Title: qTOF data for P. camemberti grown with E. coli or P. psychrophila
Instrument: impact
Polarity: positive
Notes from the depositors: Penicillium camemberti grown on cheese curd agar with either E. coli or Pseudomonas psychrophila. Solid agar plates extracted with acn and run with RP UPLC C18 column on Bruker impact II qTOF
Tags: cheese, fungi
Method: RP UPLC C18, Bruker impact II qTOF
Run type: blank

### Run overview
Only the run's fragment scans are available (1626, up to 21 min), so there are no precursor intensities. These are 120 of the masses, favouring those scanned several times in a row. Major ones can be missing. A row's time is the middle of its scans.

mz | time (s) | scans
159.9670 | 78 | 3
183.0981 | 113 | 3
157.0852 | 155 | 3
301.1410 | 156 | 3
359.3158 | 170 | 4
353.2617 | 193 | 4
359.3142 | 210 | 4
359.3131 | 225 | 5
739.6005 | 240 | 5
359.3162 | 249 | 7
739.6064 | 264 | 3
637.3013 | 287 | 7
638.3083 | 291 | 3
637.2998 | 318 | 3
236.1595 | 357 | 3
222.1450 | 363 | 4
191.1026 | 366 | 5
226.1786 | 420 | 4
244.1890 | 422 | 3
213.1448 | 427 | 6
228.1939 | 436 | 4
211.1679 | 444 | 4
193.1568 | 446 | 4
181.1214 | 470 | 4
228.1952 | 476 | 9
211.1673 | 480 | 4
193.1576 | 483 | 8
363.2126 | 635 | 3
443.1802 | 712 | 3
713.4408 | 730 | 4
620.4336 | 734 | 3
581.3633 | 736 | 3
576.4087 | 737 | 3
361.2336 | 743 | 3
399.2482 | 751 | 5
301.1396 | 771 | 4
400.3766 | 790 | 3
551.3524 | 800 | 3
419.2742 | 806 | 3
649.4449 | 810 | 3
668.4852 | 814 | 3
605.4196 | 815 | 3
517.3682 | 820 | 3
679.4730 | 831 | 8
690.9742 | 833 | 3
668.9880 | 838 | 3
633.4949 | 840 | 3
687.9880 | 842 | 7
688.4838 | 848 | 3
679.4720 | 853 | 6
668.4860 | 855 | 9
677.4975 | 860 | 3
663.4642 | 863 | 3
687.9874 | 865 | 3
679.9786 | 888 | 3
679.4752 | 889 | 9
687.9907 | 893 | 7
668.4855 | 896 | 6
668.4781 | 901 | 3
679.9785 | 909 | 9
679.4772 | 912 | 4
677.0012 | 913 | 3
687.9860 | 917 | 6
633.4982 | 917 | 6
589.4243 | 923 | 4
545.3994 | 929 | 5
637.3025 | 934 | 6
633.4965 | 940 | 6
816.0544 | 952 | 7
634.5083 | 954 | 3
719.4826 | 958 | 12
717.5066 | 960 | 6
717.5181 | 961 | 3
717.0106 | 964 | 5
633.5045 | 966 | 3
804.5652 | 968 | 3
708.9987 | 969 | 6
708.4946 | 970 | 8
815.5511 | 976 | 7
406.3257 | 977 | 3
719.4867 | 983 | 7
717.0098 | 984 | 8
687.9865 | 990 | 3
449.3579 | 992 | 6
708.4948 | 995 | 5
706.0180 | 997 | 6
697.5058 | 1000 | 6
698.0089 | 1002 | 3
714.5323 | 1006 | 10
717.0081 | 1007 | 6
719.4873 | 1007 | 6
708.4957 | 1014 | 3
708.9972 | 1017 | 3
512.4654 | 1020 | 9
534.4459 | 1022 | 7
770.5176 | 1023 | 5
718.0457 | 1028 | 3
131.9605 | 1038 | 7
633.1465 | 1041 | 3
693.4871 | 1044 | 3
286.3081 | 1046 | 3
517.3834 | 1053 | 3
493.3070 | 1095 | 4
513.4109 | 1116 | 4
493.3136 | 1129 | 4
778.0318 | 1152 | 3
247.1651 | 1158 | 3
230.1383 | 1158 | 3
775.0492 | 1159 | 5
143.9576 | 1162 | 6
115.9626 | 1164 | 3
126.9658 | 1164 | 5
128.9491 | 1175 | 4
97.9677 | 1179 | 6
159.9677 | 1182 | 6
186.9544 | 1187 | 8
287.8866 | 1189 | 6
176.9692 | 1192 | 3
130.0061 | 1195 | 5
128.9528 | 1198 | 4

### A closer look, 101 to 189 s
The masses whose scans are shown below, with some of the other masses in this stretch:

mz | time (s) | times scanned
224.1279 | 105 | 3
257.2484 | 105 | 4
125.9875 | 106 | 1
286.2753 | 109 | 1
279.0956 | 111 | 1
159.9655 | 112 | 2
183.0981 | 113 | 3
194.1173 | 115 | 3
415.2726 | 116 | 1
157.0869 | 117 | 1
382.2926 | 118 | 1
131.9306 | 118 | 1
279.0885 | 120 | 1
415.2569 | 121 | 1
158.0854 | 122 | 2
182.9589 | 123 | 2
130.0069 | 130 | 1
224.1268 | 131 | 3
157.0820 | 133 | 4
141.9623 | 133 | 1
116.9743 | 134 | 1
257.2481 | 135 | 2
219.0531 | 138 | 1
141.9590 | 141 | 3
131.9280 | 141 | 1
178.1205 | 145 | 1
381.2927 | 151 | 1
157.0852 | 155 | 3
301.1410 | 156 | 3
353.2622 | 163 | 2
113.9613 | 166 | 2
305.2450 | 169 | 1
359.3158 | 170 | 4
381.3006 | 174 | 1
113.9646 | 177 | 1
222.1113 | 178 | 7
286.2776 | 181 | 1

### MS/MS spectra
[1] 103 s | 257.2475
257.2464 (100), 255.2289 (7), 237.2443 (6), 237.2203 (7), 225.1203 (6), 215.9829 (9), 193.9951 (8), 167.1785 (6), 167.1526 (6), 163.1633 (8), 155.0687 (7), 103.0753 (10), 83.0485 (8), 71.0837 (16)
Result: Best ion formula, uncertain: C16H33O2+.

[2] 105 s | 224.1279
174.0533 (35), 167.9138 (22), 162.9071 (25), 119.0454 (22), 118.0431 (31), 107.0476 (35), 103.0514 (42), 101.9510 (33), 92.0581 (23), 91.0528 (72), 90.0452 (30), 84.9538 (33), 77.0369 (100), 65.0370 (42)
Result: The ion is C12H18NO3+. Much of the strong signal is not assigned to this ion.

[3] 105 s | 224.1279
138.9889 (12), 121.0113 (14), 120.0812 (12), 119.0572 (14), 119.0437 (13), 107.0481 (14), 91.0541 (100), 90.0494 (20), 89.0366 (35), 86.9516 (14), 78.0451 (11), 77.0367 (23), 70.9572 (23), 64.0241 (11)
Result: Best ion formula, uncertain: C12H18NO3+. Much of the strong signal is not assigned to this ion.

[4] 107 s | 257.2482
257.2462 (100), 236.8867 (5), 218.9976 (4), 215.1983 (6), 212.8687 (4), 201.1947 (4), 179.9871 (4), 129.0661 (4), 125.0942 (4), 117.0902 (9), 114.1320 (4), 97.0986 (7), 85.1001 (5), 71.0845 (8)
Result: Best ion formula, uncertain: C16H33O2+.

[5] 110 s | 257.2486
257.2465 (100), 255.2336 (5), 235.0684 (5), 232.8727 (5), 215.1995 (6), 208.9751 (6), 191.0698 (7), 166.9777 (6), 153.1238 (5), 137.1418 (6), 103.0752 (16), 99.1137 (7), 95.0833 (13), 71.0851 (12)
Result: Best ion formula, uncertain: C16H33O2+.

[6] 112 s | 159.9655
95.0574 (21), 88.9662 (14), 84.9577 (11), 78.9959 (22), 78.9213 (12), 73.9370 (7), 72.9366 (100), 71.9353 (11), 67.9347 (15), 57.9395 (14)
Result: Likely inorganic or metal-containing ion.

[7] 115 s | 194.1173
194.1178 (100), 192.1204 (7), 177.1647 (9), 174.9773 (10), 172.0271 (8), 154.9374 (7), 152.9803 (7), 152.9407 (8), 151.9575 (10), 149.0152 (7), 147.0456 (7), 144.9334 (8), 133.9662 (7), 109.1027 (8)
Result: Best ion formula, uncertain: C11H16NO2+. A better scan would help confirm this.

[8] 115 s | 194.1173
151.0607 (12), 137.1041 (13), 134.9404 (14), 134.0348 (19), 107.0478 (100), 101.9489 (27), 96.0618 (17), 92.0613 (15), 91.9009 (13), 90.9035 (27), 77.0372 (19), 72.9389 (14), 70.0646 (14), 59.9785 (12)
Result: Best ion formula, uncertain: C11H16NO2+. Much of the strong signal is not assigned to this ion.

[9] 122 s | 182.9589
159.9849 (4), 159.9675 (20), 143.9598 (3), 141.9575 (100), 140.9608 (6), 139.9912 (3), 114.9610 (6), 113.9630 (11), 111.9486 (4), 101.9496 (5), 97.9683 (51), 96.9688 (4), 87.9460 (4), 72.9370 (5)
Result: Likely inorganic or metal-containing ion.

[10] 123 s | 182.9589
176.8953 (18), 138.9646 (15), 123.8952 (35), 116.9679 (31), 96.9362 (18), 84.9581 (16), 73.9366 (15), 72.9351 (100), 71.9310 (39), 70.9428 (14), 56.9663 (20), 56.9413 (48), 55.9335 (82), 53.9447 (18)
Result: Likely inorganic or metal-containing ion.

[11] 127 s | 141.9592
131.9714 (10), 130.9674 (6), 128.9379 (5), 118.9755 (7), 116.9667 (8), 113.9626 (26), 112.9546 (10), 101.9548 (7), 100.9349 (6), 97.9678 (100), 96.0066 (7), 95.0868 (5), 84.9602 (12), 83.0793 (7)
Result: Likely inorganic or metal-containing ion.

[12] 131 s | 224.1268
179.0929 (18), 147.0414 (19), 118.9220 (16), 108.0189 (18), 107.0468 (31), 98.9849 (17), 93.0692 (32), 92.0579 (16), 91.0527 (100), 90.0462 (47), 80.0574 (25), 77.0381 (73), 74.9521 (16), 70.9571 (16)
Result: Best ion formula, uncertain: C12H18NO3+.

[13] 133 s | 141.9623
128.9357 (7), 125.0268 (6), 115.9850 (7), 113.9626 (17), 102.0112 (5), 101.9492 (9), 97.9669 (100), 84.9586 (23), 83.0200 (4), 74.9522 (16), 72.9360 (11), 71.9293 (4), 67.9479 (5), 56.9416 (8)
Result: Likely inorganic or metal-containing ion.

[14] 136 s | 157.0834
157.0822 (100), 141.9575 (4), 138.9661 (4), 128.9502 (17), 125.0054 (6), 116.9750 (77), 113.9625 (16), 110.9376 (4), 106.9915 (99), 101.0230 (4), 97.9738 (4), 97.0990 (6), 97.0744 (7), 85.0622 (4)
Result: Best ion formula, uncertain: C6H14NaO3+. This spectrum alone may not be enough to confirm it. Much of the strong signal is not assigned to this ion.

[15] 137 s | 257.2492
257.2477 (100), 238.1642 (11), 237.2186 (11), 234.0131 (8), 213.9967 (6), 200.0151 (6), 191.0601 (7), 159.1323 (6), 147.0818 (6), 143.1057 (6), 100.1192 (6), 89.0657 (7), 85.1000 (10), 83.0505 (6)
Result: Best ion formula, uncertain: C16H33O2+. A better scan would help confirm this.

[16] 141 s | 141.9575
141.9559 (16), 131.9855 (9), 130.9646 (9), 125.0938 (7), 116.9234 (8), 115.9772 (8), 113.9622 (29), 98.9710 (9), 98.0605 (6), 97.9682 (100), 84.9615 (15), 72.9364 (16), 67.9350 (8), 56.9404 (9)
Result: Likely inorganic or metal-containing ion.

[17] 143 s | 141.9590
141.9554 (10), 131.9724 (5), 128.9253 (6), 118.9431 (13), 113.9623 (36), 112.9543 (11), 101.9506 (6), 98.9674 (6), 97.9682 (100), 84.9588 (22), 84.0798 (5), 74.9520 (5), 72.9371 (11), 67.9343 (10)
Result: Likely inorganic or metal-containing ion.

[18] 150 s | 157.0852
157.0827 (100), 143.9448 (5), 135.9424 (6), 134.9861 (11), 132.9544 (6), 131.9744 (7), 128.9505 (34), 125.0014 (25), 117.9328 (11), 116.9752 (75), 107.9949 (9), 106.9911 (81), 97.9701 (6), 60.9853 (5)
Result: Best ion formula, uncertain: C6H14NaO3+. Much of the strong signal is not assigned to this ion.

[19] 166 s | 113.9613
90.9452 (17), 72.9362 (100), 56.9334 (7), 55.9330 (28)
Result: Likely inorganic or metal-containing ion.

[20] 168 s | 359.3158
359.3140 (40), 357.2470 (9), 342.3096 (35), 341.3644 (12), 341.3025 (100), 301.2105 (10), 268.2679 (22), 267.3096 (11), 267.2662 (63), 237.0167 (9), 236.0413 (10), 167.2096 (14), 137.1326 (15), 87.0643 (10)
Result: Best ion formula, uncertain: C21H43O4+.

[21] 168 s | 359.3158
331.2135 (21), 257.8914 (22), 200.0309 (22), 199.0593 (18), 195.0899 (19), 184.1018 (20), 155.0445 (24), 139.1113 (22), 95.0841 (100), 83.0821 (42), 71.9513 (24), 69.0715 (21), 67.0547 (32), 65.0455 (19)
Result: Best ion formula, uncertain: C21H43O4+. A better scan would help confirm this. Much of the strong signal is not assigned to this ion.

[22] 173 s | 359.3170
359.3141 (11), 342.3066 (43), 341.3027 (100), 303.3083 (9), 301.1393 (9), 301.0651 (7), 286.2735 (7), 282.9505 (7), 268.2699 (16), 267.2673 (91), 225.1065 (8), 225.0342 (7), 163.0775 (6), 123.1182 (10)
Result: Best ion formula, uncertain: C21H43O4+. A better scan would help confirm this.

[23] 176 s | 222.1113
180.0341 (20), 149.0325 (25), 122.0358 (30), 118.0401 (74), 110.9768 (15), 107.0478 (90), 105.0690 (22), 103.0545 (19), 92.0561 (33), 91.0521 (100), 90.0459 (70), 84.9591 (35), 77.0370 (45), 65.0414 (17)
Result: Best ion formula, uncertain: C12H16NO3+. Much of the strong signal is not assigned to this ion.

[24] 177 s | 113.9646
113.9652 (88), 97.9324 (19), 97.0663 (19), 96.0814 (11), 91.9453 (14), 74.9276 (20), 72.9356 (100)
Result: Likely inorganic or metal-containing ion.

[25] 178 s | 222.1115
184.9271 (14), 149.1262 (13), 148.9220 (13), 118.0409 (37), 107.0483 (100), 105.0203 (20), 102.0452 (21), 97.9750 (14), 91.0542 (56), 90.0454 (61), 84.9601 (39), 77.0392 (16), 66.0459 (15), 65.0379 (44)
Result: Likely 2-(4-hydroxyphenyl)-1-morpholin-4-ylethanone, O=C(Cc1ccc(O)cc1)N1CCOCC1 (C12H15NO3, [M+H]+).
Ranked candidates for C12H15NO3 [M+H]+:
2-(4-hydroxyphenyl)-1-morpholin-4-ylethanone, O=C(Cc1ccc(O)cc1)N1CCOCC1, p=83%
not listed, p=17%
Assigned peaks:
m/z 118.0409 C8H6O+•
m/z 107.0483 C7H7O+ hydroxybenzyl
m/z 91.0542 C7H7+ benzyl/tropylium
m/z 77.0392 C6H5+ phenyl
m/z 65.0379 C5H5+

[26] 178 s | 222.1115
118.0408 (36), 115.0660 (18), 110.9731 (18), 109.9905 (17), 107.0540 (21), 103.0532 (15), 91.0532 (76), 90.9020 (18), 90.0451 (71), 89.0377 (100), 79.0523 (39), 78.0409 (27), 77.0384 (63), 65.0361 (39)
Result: The ion is C12H16NO3+.

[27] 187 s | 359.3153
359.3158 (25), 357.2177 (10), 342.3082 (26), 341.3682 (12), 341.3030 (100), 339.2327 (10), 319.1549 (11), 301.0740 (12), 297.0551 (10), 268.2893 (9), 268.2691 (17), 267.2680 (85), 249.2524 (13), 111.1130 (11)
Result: Best ion formula, uncertain: C21H43O4+.

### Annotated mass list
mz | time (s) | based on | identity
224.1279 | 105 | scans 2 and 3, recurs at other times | probably C12H18NO3+ (the spectrum may be mixed) (perhaps background, or a peak's tail)
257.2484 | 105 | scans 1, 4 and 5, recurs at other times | tentatively C16H33O2+ (perhaps background, or a peak's tail)
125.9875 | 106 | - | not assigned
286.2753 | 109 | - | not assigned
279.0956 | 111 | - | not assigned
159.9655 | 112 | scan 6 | probably an inorganic or metal-containing ion
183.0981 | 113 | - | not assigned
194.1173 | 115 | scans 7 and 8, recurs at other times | tentatively C11H16NO2+ (perhaps background, or a peak's tail)
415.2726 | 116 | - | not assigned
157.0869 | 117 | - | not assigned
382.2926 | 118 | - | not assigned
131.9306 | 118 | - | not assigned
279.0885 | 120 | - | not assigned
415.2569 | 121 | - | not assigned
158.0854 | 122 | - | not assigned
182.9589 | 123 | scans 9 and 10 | probably an inorganic or metal-containing ion
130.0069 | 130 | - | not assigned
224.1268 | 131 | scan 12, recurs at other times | tentatively C12H18NO3+ (perhaps background, or a peak's tail)
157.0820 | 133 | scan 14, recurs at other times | tentatively C6H14NaO3+ (the spectrum may be mixed) (perhaps background, or a peak's tail)
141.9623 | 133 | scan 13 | probably an inorganic or metal-containing ion
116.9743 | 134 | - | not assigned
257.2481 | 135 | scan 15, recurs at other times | tentatively C16H33O2+ (perhaps background, or a peak's tail)
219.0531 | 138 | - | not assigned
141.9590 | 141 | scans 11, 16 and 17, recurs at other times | probably an inorganic or metal-containing ion (perhaps background, or a peak's tail)
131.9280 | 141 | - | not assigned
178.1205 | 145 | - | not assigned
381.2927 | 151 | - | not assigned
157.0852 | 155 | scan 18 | tentatively C6H14NaO3+ (the spectrum may be mixed)
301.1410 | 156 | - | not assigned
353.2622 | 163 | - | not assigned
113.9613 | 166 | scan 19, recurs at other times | probably an inorganic or metal-containing ion (perhaps background, or a peak's tail)
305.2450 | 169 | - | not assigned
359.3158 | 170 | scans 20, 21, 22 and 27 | tentatively C21H43O4+
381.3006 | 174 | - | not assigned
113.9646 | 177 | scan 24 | probably an inorganic or metal-containing ion
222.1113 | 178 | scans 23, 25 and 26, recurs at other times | likely 2-(4-hydroxyphenyl)-1-morpholin-4-ylethanone, C12H15NO3 [M+H]+ (perhaps background, or a peak's tail)
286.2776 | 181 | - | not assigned